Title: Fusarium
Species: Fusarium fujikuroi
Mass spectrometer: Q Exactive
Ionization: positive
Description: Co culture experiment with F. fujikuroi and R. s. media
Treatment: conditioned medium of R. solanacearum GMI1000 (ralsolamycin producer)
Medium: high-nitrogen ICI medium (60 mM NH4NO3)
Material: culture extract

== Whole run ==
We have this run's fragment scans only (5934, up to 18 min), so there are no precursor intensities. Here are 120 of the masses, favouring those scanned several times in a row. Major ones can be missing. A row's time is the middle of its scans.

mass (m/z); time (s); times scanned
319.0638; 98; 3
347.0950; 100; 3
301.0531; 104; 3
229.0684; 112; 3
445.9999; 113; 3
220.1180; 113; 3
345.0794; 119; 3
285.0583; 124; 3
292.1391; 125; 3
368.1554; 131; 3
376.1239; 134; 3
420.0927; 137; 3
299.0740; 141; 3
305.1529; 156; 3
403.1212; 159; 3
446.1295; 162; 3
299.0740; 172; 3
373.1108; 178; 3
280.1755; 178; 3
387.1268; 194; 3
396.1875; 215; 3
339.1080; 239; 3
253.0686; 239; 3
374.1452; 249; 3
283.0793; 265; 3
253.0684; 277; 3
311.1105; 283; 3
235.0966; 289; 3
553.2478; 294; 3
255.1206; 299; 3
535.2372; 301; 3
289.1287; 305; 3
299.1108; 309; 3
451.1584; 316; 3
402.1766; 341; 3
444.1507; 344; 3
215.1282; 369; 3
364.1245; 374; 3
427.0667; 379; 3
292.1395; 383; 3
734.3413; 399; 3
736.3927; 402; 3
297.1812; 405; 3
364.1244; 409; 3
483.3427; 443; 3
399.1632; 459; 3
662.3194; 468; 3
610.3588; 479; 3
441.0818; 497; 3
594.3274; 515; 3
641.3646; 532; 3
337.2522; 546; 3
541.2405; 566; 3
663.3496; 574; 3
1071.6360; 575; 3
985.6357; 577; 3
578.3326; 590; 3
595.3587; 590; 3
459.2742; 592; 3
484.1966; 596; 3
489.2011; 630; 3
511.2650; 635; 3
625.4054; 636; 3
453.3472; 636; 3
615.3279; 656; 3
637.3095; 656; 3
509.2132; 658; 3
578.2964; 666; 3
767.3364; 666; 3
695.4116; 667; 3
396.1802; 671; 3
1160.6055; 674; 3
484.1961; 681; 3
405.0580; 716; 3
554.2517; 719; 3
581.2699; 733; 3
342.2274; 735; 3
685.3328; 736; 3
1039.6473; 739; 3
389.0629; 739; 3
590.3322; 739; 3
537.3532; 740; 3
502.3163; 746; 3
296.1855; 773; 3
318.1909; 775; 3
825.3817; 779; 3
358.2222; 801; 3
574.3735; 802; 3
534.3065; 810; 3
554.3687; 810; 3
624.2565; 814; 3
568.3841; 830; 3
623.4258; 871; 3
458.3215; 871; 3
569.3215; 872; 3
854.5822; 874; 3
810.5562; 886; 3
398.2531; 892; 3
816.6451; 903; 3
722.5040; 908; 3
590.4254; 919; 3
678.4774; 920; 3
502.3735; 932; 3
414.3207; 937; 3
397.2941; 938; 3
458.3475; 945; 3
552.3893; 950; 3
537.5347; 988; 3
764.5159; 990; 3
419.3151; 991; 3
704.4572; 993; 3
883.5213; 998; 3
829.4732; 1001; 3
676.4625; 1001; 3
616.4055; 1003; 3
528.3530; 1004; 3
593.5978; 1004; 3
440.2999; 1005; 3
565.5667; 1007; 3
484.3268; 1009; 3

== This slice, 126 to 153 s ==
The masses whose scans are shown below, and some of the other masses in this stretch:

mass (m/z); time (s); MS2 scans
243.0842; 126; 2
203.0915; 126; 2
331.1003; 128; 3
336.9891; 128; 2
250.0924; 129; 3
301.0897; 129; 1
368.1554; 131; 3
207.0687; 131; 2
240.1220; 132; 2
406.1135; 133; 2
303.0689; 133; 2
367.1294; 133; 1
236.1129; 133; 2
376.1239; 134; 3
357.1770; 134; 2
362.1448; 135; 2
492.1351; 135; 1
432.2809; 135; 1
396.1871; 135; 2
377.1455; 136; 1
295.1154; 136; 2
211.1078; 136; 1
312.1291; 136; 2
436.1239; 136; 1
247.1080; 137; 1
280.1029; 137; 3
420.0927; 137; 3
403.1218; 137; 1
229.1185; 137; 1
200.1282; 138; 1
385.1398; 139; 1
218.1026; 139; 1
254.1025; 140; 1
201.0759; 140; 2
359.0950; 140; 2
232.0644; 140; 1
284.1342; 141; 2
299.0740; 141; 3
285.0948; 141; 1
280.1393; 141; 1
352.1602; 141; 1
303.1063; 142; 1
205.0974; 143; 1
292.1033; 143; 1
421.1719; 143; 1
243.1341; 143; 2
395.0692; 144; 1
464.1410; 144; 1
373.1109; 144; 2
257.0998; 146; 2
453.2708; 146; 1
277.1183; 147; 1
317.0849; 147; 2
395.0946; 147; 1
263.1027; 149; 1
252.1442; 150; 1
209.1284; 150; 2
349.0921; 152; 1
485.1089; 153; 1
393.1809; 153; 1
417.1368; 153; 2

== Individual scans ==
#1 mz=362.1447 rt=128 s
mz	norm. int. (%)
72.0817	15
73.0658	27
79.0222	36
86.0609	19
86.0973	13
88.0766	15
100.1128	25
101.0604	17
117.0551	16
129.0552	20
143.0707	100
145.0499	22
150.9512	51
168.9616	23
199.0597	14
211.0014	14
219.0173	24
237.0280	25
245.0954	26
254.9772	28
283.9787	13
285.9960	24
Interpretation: Fragments with one fitting formula: 129.0552 C6H9O3+, 117.0551 C5H9O3+, 101.0604 C5H9O2+, 100.1128 C6H14N+, 88.0766 C4H10NO+, 86.0973 C5H12N+, 86.0609 C4H8NO+, 72.0817 C4H10N+. Formula: undetermined. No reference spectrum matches.

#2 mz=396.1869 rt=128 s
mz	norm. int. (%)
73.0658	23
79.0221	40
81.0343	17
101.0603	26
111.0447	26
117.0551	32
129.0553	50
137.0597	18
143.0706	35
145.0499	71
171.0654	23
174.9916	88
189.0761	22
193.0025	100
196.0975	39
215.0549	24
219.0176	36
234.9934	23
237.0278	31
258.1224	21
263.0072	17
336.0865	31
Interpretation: Tentative composition C16H30NO10+. This ion alone may not settle the call. Confidence 0.59.
Fragment ions:
  m/z 73.0658 C4H9O+
  m/z 81.0343 C5H5O+
  m/z 101.0603 C5H9O2+
  m/z 111.0447 C6H7O2+
  m/z 117.0551 C5H9O3+
  m/z 129.0553 C6H9O3+
  m/z 137.0597 C8H9O2+
  m/z 145.0499 C6H9O4+
  m/z 171.0654 C8H11O4+
  m/z 189.0761 C8H13O5+
  m/z 196.0975 C10H14NO3+
  m/z 215.0549 C9H11O6+

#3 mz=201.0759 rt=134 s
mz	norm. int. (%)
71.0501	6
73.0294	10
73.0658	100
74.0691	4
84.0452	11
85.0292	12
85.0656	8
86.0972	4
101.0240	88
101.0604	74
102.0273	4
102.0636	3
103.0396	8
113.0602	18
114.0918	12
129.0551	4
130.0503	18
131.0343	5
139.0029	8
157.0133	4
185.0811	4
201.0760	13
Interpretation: Ion formula C9H13O5+; adduct and structure open. Possibly formed in the source. Confidence 0.91.
Fragment ions:
  m/z 71.0501 C4H7O+
  m/z 73.0294 C3H5O2+
  m/z 73.0658 C4H9O+
  m/z 85.0292 C4H5O2+
  m/z 85.0656 C5H9O+
  m/z 101.0240 C4H5O3+
  m/z 101.0604 C5H9O2+
  m/z 103.0396 C4H7O3+ (loss of C5H6O2)
  m/z 113.0602 C6H9O2+ (loss of C3H4O3)
  m/z 129.0551 C6H9O3+ (loss of C3H4O2)
  m/z 131.0343 C5H7O4+ (loss of C4H6O)
  m/z 157.0133 C6H5O5+ (loss of C3H8)
  m/z 201.0760 precursor

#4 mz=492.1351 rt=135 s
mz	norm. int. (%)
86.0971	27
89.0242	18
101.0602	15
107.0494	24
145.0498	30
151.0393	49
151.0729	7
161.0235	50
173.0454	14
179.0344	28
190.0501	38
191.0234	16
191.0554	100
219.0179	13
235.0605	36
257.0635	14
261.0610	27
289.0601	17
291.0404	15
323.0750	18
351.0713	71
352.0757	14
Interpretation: Fragments with one fitting formula: 107.0494 C7H7O+, 101.0602 C5H9O2+, 89.0242 C3H5O3+, 86.0971 C5H12N+. Often a marker: 86.0971 (leucine or isoleucine immonium); isomers are possible. Formula: undetermined. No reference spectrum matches.

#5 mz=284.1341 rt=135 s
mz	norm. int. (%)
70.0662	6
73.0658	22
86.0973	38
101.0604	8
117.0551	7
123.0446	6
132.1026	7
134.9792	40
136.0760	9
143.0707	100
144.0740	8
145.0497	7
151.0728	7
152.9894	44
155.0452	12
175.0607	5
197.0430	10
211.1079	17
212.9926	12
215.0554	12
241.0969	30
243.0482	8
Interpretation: Fragments with one fitting formula: 155.0452 C6H7N2O3+, 132.1026 C6H14NO2+, 117.0551 C5H9O3+, 101.0604 C5H9O2+, 86.0973 C5H12N+. Often a marker: 86.0973 (leucine or isoleucine immonium); isomers are possible. Formula: undetermined. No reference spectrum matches.

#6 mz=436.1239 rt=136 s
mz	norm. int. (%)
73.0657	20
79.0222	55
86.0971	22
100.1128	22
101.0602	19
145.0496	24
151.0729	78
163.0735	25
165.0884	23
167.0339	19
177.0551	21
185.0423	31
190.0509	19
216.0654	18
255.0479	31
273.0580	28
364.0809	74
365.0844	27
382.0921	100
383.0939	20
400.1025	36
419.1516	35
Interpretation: Fragments with one fitting formula: 101.0602 C5H9O2+, 100.1128 C6H14N+, 86.0971 C5H12N+, 73.0657 C4H9O+. Often a marker: 86.0971 (leucine or isoleucine immonium); isomers are possible. Formula: undetermined. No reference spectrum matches.

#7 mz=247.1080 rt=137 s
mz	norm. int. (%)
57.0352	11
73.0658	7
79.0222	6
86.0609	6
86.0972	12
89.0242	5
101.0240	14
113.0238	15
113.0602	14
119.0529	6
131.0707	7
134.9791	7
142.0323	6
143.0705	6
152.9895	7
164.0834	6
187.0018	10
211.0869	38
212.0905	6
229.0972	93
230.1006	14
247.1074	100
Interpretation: C13H15N2O3+; most likely C13H14N2O3 as [M+H]+. No structure assigned. This scan alone may not settle the call. Confidence 0.76.
Fragment ions:
  m/z 73.0658 C4H9O+
  m/z 86.0609 C4H8NO+
  m/z 89.0242 C3H5O3+
  m/z 101.0240 C4H5O3+
  m/z 113.0238 C5H5O3+
  m/z 113.0602 C6H9O2+
  m/z 131.0707 C6H11O3+
  m/z 211.0869 C13H11N2O+ (loss of 2 H2O)
  m/z 229.0972 C13H13N2O2+ (loss of H2O)
  m/z 247.1074 precursor

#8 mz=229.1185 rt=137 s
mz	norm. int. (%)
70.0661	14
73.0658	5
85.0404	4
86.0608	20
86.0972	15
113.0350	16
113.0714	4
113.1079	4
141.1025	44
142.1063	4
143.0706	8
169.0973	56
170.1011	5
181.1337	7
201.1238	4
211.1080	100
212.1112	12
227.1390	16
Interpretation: C10H17N2O4+; most likely C10H16N2O4 as [M+H]+. No structure assigned. Confidence 0.99. Likely class: Carboxylic acids and derivatives.
Fragment ions:
  m/z 70.0661 C4H8N+
  m/z 73.0658 C4H9O+
  m/z 85.0404 C3H5N2O+
  m/z 86.0608 C4H8NO+
  m/z 86.0972 C5H12N+
  m/z 113.0350 C4H5N2O2+
  m/z 113.0714 C5H9N2O+
  m/z 141.1025 C7H13N2O+ (loss of C3H4O3)
  m/z 169.0973 C8H13N2O2+ (loss of C2H4O2)
  m/z 211.1080 C10H15N2O3+ (loss of H2O)

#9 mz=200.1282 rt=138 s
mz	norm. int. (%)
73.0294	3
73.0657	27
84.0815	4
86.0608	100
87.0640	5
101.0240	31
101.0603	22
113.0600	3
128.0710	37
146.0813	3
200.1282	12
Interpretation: Tentative composition C10H18NO3+. Confidence 0.65.
Fragment ions:
  m/z 73.0657 C4H9O+
  m/z 86.0608 C4H8NO+
  m/z 101.0240 C4H5O3+ (loss of C6H13N)
  m/z 101.0603 C5H9O2+ (loss of C5H9NO)
  m/z 128.0710 C6H10NO2+ (loss of C4H8O)
  m/z 200.1282 precursor

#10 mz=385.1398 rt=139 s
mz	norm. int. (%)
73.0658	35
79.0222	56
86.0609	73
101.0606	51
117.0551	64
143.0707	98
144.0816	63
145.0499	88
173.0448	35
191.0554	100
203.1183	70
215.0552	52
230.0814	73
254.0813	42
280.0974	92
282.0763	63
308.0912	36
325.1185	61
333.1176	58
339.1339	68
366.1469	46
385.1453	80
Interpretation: Tentative formulas, best first: C20H21N2O6+, score 0.71. The first would be C20H20N2O6 as [M+H]+. Assuming C20H21N2O6+: peaks explained: 339.1339 C19H19N2O4+, 325.1185 C18H17N2O4+, 282.0763 C16H12NO4+, 280.0974 C17H14NO3+, 254.0813 C15H12NO3+, 230.0814 C13H12NO3+, 215.0552 C9H11O6+, 203.1183 C12H15N2O+, 191.0554 C7H11O6+, 173.0448 C7H9O5+, 145.0499 C6H9O4+, 144.0816 C10H10N+, 117.0551 C5H9O3+, 101.0606 C5H9O2+, 86.0609 C4H8NO+, 73.0658 C4H9O+. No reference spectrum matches.

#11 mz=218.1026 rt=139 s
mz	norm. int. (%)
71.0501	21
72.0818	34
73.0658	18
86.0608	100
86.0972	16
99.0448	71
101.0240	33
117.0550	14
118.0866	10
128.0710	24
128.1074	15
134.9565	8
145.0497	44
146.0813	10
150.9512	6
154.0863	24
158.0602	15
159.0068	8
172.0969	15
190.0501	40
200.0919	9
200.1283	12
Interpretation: C9H16NO5+; most likely C9H15NO5 as [M+H]+. No structure assigned. Confidence 0.84.
Fragment ions:
  m/z 71.0501 C4H7O+
  m/z 72.0818 C4H10N+
  m/z 73.0658 C4H9O+
  m/z 86.0608 C4H8NO+
  m/z 86.0972 C5H12N+
  m/z 99.0448 C5H7O2+
  m/z 101.0240 C4H5O3+
  m/z 117.0550 C5H9O3+
  m/z 118.0866 C5H12NO2+
  m/z 128.0710 C6H10NO2+ (loss of C3H6O3)
  m/z 128.1074 C7H14NO+ (loss of C2H2O4)
  m/z 145.0497 C6H9O4+ (loss of C3H7NO)
  m/z 146.0813 C6H12NO3+ (loss of C3H4O2)
  m/z 154.0863 C8H12NO2+ (loss of CH2O2 + H2O)
  m/z 172.0969 C8H14NO3+ (loss of CH2O2)
  m/z 200.0919 C9H14NO4+ (loss of H2O)

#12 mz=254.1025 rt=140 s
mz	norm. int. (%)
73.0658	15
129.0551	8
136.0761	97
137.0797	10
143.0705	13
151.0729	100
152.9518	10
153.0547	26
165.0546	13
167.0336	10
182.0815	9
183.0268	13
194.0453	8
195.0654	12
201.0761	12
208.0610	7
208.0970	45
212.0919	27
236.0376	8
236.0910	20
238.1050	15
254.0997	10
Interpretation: Ion formula C12H16NO5+; adduct and structure open. Confidence 0.96.
Fragment ions:
  m/z 73.0658 C4H9O+
  m/z 129.0551 C6H9O3+
  m/z 136.0761 C8H10NO+
  m/z 153.0547 C8H9O3+
  m/z 165.0546 C9H9O3+ (loss of C3H7NO2)
  m/z 167.0336 C8H7O4+ (loss of C4H9NO)
  m/z 182.0815 C9H12NO3+ (loss of C3H4O2)
  m/z 194.0453 C9H8NO4+ (loss of C3H8O)
  m/z 195.0654 C10H11O4+ (loss of C2H5NO)
  m/z 201.0761 C9H13O5+ (loss of C3H3N)
  m/z 208.0610 C10H10NO4+ (loss of C2H6O)
  m/z 208.0970 C11H14NO3+ (loss of CH2O2)
  m/z 212.0919 C10H14NO4+ (loss of C2H2O)

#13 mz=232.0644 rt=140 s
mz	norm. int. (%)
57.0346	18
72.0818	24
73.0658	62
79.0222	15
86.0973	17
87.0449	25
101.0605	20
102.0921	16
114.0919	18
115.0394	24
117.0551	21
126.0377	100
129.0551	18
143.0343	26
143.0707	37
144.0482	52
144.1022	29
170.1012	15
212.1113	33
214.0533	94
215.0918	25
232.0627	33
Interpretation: Fragments with one fitting formula: 144.1022 C7H14NO2+, 129.0551 C6H9O3+, 117.0551 C5H9O3+, 115.0394 C5H7O3+, 114.0919 C6H12NO+, 102.0921 C5H12NO+, 101.0605 C5H9O2+, 87.0449 C4H7O2+, 86.0973 C5H12N+. Often a marker: 86.0973 (leucine or isoleucine immonium); isomers are possible. Formula: undetermined. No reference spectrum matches.

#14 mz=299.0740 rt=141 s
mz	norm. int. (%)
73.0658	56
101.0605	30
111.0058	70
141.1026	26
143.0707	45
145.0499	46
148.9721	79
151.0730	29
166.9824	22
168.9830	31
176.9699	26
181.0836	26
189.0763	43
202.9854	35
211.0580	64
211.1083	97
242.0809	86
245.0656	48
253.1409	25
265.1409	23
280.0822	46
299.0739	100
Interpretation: Fragments with one fitting formula: 101.0605 C5H9O2+. Formula: undetermined. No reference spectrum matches.

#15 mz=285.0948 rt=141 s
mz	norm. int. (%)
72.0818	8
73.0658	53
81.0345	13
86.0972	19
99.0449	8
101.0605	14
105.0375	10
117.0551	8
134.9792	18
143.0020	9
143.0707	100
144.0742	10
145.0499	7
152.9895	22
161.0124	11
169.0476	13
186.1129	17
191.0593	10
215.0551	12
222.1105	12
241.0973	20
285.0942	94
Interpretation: Fragments with one fitting formula: 117.0551 C5H9O3+, 101.0605 C5H9O2+, 99.0449 C5H7O2+. Formula: undetermined. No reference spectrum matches.

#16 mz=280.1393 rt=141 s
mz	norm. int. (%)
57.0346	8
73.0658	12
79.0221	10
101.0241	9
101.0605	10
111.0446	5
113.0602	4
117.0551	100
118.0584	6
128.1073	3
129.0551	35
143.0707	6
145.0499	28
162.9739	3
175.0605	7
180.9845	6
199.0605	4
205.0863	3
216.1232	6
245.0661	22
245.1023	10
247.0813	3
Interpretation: C11H22NO7+; most likely C11H18O7 as [M+NH4]+. No structure assigned. Confidence 0.90.
Fragment ions:
  m/z 57.0346 C3H5O+
  m/z 73.0658 C4H9O+
  m/z 101.0241 C4H5O3+
  m/z 101.0605 C5H9O2+
  m/z 111.0446 C6H7O2+
  m/z 117.0551 C5H9O3+
  m/z 129.0551 C6H9O3+
  m/z 145.0499 C6H9O4+
  m/z 175.0605 C7H11O5+
  m/z 199.0605 C9H11O5+
  m/z 216.1232 C10H18NO4+ (loss of CH2O2 + H2O)
  m/z 245.1023 C11H17O6+ (loss of H2O + NH3)

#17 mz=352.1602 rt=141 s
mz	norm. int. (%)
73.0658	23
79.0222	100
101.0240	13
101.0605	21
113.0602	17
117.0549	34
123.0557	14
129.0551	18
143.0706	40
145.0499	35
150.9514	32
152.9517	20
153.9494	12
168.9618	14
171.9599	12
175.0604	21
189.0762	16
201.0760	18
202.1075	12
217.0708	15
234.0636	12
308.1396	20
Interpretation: Fragments with one fitting formula: 129.0551 C6H9O3+, 123.0557 C6H7N2O+, 117.0549 C5H9O3+, 113.0602 C6H9O2+, 101.0605 C5H9O2+, 101.0240 C4H5O3+. Formula: undetermined. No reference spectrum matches.

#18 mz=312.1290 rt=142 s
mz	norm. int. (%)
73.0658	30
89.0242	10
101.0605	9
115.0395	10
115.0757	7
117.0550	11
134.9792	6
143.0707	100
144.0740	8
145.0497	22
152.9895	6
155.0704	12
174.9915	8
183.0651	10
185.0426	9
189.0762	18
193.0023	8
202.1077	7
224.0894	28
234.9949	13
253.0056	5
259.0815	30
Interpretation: Tentative composition C11H22NO9+. This ion alone may not settle the call. Confidence 0.71.
Fragment ions:
  m/z 73.0658 C4H9O+
  m/z 89.0242 C3H5O3+
  m/z 101.0605 C5H9O2+
  m/z 115.0395 C5H7O3+
  m/z 115.0757 C6H11O2+
  m/z 117.0550 C5H9O3+
  m/z 145.0497 C6H9O4+
  m/z 155.0704 C8H11O3+
  m/z 183.0651 C9H11O4+
  m/z 189.0762 C8H13O5+
  m/z 202.1077 C9H16NO4+
  m/z 259.0815 C11H15O7+ (loss of 2 H2O + NH3)

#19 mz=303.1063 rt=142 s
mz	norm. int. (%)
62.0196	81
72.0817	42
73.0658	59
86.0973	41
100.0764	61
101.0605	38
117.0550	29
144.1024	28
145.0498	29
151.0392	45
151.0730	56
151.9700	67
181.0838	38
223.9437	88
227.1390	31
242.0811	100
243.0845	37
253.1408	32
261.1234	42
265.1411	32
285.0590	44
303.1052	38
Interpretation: Fragments with one fitting formula: 144.1024 C7H14NO2+, 117.0550 C5H9O3+, 101.0605 C5H9O2+, 100.0764 C5H10NO+, 86.0973 C5H12N+. Often a marker: 86.0973 (leucine or isoleucine immonium); isomers are possible. Formula: undetermined. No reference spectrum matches.

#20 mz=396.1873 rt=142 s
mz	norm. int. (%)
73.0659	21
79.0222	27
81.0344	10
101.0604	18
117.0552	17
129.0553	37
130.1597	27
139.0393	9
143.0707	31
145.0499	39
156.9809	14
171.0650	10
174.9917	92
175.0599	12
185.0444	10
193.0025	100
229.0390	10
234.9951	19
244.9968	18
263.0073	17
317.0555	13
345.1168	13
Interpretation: Fragments with one fitting formula: 139.0393 C7H7O3+, 130.1597 C8H20N+, 129.0553 C6H9O3+, 117.0552 C5H9O3+, 101.0604 C5H9O2+, 81.0344 C5H5O+. Formula: undetermined. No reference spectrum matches.

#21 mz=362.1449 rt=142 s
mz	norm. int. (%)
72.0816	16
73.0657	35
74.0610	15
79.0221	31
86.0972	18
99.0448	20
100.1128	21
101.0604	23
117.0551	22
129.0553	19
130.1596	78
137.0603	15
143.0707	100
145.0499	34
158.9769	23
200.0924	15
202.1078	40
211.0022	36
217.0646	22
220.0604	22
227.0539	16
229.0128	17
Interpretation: Neutral losses: C6H10O5 to 200.0924. Tentative formulas, best first: C15H24NO9+, score 0.85. Assuming C15H24NO9+: fragments: 202.1078 C9H16NO4+, 200.0924 C9H14NO4+, 145.0499 C6H9O4+, 137.0603 C8H9O2+, 130.1596 C8H20N+, 129.0553 C6H9O3+, 117.0551 C5H9O3+, 101.0604 C5H9O2+, 100.1128 C6H14N+, 99.0448 C5H7O2+, 86.0972 C5H12N+, 74.0610 C3H8NO+, 73.0657 C4H9O+, 72.0816 C4H10N+. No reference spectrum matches.

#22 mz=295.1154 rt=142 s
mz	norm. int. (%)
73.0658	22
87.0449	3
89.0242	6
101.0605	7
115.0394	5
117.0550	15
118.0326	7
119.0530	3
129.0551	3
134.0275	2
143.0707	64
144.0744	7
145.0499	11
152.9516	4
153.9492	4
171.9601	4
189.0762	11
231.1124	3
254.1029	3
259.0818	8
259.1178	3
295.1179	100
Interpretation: Fragments with one fitting formula: 117.0550 C5H9O3+, 115.0394 C5H7O3+, 101.0605 C5H9O2+, 89.0242 C3H5O3+. Formula: undetermined. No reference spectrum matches.

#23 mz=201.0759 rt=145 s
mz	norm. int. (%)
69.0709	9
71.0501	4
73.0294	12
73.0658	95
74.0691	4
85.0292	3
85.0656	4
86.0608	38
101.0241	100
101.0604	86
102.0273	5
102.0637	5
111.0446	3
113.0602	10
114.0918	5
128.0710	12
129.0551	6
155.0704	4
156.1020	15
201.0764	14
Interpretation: Tentative composition C9H13O5+. This scan alone may not settle the call. Confidence 0.76.
Fragment ions:
  m/z 69.0709 C5H9+
  m/z 73.0294 C3H5O2+
  m/z 73.0658 C4H9O+
  m/z 85.0656 C5H9O+
  m/z 101.0241 C4H5O3+
  m/z 101.0604 C5H9O2+
  m/z 113.0602 C6H9O2+ (loss of C3H4O3)
  m/z 129.0551 C6H9O3+ (loss of C3H4O2)
  m/z 155.0704 C8H11O3+ (loss of CH2O2)
  m/z 201.0764 precursor

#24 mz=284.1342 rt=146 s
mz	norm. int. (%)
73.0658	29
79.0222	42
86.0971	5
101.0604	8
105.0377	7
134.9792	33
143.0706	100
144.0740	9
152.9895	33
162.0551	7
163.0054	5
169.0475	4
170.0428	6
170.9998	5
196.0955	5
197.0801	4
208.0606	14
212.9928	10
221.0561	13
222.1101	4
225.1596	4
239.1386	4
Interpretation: Fragments with one fitting formula: 101.0604 C5H9O2+. Formula: undetermined. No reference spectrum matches.

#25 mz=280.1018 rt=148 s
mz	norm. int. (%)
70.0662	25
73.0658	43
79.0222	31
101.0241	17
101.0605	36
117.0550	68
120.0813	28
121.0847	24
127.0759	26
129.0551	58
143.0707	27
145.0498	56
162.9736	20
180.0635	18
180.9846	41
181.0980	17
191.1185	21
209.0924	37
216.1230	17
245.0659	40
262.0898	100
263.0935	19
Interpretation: Tentative composition C10H18NO8+. This scan alone may not settle the call. Confidence 0.78.
Fragment ions:
  m/z 73.0658 C4H9O+
  m/z 101.0241 C4H5O3+
  m/z 101.0605 C5H9O2+
  m/z 117.0550 C5H9O3+
  m/z 127.0759 C7H11O2+
  m/z 129.0551 C6H9O3+
  m/z 145.0498 C6H9O4+
  m/z 245.0659 C10H13O7+ (loss of H2O + NH3)

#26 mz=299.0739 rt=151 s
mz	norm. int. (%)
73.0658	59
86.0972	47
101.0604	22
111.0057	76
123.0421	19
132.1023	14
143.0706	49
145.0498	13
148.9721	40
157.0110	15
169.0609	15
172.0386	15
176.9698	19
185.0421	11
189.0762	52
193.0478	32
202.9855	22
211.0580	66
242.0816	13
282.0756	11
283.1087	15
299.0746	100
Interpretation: Neutral losses: C6H8O6 to 123.0421. Fragments with one fitting formula: 169.0609 C7H9N2O3+, 101.0604 C5H9O2+, 86.0972 C5H12N+. Often a marker: 86.0972 (leucine or isoleucine immonium); isomers are possible. Formula: undetermined. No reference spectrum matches.

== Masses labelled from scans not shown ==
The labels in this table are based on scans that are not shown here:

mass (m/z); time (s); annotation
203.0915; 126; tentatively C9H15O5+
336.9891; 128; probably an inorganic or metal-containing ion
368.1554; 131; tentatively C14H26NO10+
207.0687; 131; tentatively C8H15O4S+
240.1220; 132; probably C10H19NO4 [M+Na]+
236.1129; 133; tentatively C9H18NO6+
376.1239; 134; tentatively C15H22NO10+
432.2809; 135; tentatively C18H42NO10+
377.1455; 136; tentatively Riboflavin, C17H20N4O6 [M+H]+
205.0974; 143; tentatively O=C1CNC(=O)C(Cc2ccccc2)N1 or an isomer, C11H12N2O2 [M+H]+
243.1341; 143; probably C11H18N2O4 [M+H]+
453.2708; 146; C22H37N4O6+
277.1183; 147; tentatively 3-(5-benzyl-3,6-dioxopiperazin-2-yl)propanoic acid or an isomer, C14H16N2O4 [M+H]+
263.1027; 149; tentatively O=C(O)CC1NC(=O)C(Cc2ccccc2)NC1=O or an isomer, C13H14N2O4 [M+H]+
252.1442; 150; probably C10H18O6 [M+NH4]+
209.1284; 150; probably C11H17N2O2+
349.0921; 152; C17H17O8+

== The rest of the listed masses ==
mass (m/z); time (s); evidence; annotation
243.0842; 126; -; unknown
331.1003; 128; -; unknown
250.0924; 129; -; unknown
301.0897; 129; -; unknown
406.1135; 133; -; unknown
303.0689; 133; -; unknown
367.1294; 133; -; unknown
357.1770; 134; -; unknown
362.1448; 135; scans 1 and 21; unknown
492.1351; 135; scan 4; unknown
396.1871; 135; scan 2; tentatively C16H30NO10+
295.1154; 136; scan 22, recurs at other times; unknown (perhaps background, or a peak's tail)
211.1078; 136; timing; probably [M+H-H2O]+ of the molecule that gives 229.1185 (C10H16N2O4)
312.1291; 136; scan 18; tentatively C11H22NO9+
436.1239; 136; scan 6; unknown
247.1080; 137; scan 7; probably C13H14N2O3 [M+H]+
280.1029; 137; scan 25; tentatively C10H18NO8+
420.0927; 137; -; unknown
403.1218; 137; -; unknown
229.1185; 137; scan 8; probably C10H16N2O4 [M+H]+
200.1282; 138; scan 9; tentatively C10H18NO3+
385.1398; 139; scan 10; unknown
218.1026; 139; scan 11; probably C9H15NO5 [M+H]+
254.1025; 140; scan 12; C12H16NO5+
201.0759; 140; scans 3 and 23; probably C9H13O5+
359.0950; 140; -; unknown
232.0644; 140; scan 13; unknown
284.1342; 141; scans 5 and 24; unknown
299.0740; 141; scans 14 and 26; unknown
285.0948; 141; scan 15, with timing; probably [M+Na]+ of the molecule that gives 280.1393 (C11H18O7)
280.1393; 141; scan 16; probably C11H18O7 [M+NH4]+
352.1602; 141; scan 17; unknown
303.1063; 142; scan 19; unknown
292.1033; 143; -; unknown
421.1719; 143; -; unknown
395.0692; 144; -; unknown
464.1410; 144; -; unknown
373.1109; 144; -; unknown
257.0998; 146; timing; probably [M+Na]+ of the molecule that gives 252.1442 (C10H18O6)
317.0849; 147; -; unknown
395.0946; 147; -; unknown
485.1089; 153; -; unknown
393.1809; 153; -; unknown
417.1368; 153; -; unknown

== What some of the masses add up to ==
- At 137 s, 2 masses probably come from one molecule, C10H16N2O4: 229.1185 [M+H]+ and 211.1078 [M+H-H2O]+.
- At 141 s, 2 masses probably come from one molecule, C11H18O7: 280.1393 [M+NH4]+ and 285.0948 [M+Na]+.
- At 150 s, 2 masses probably come from one molecule, C10H18O6: 252.1442 [M+NH4]+ and 257.0998 [M+Na]+.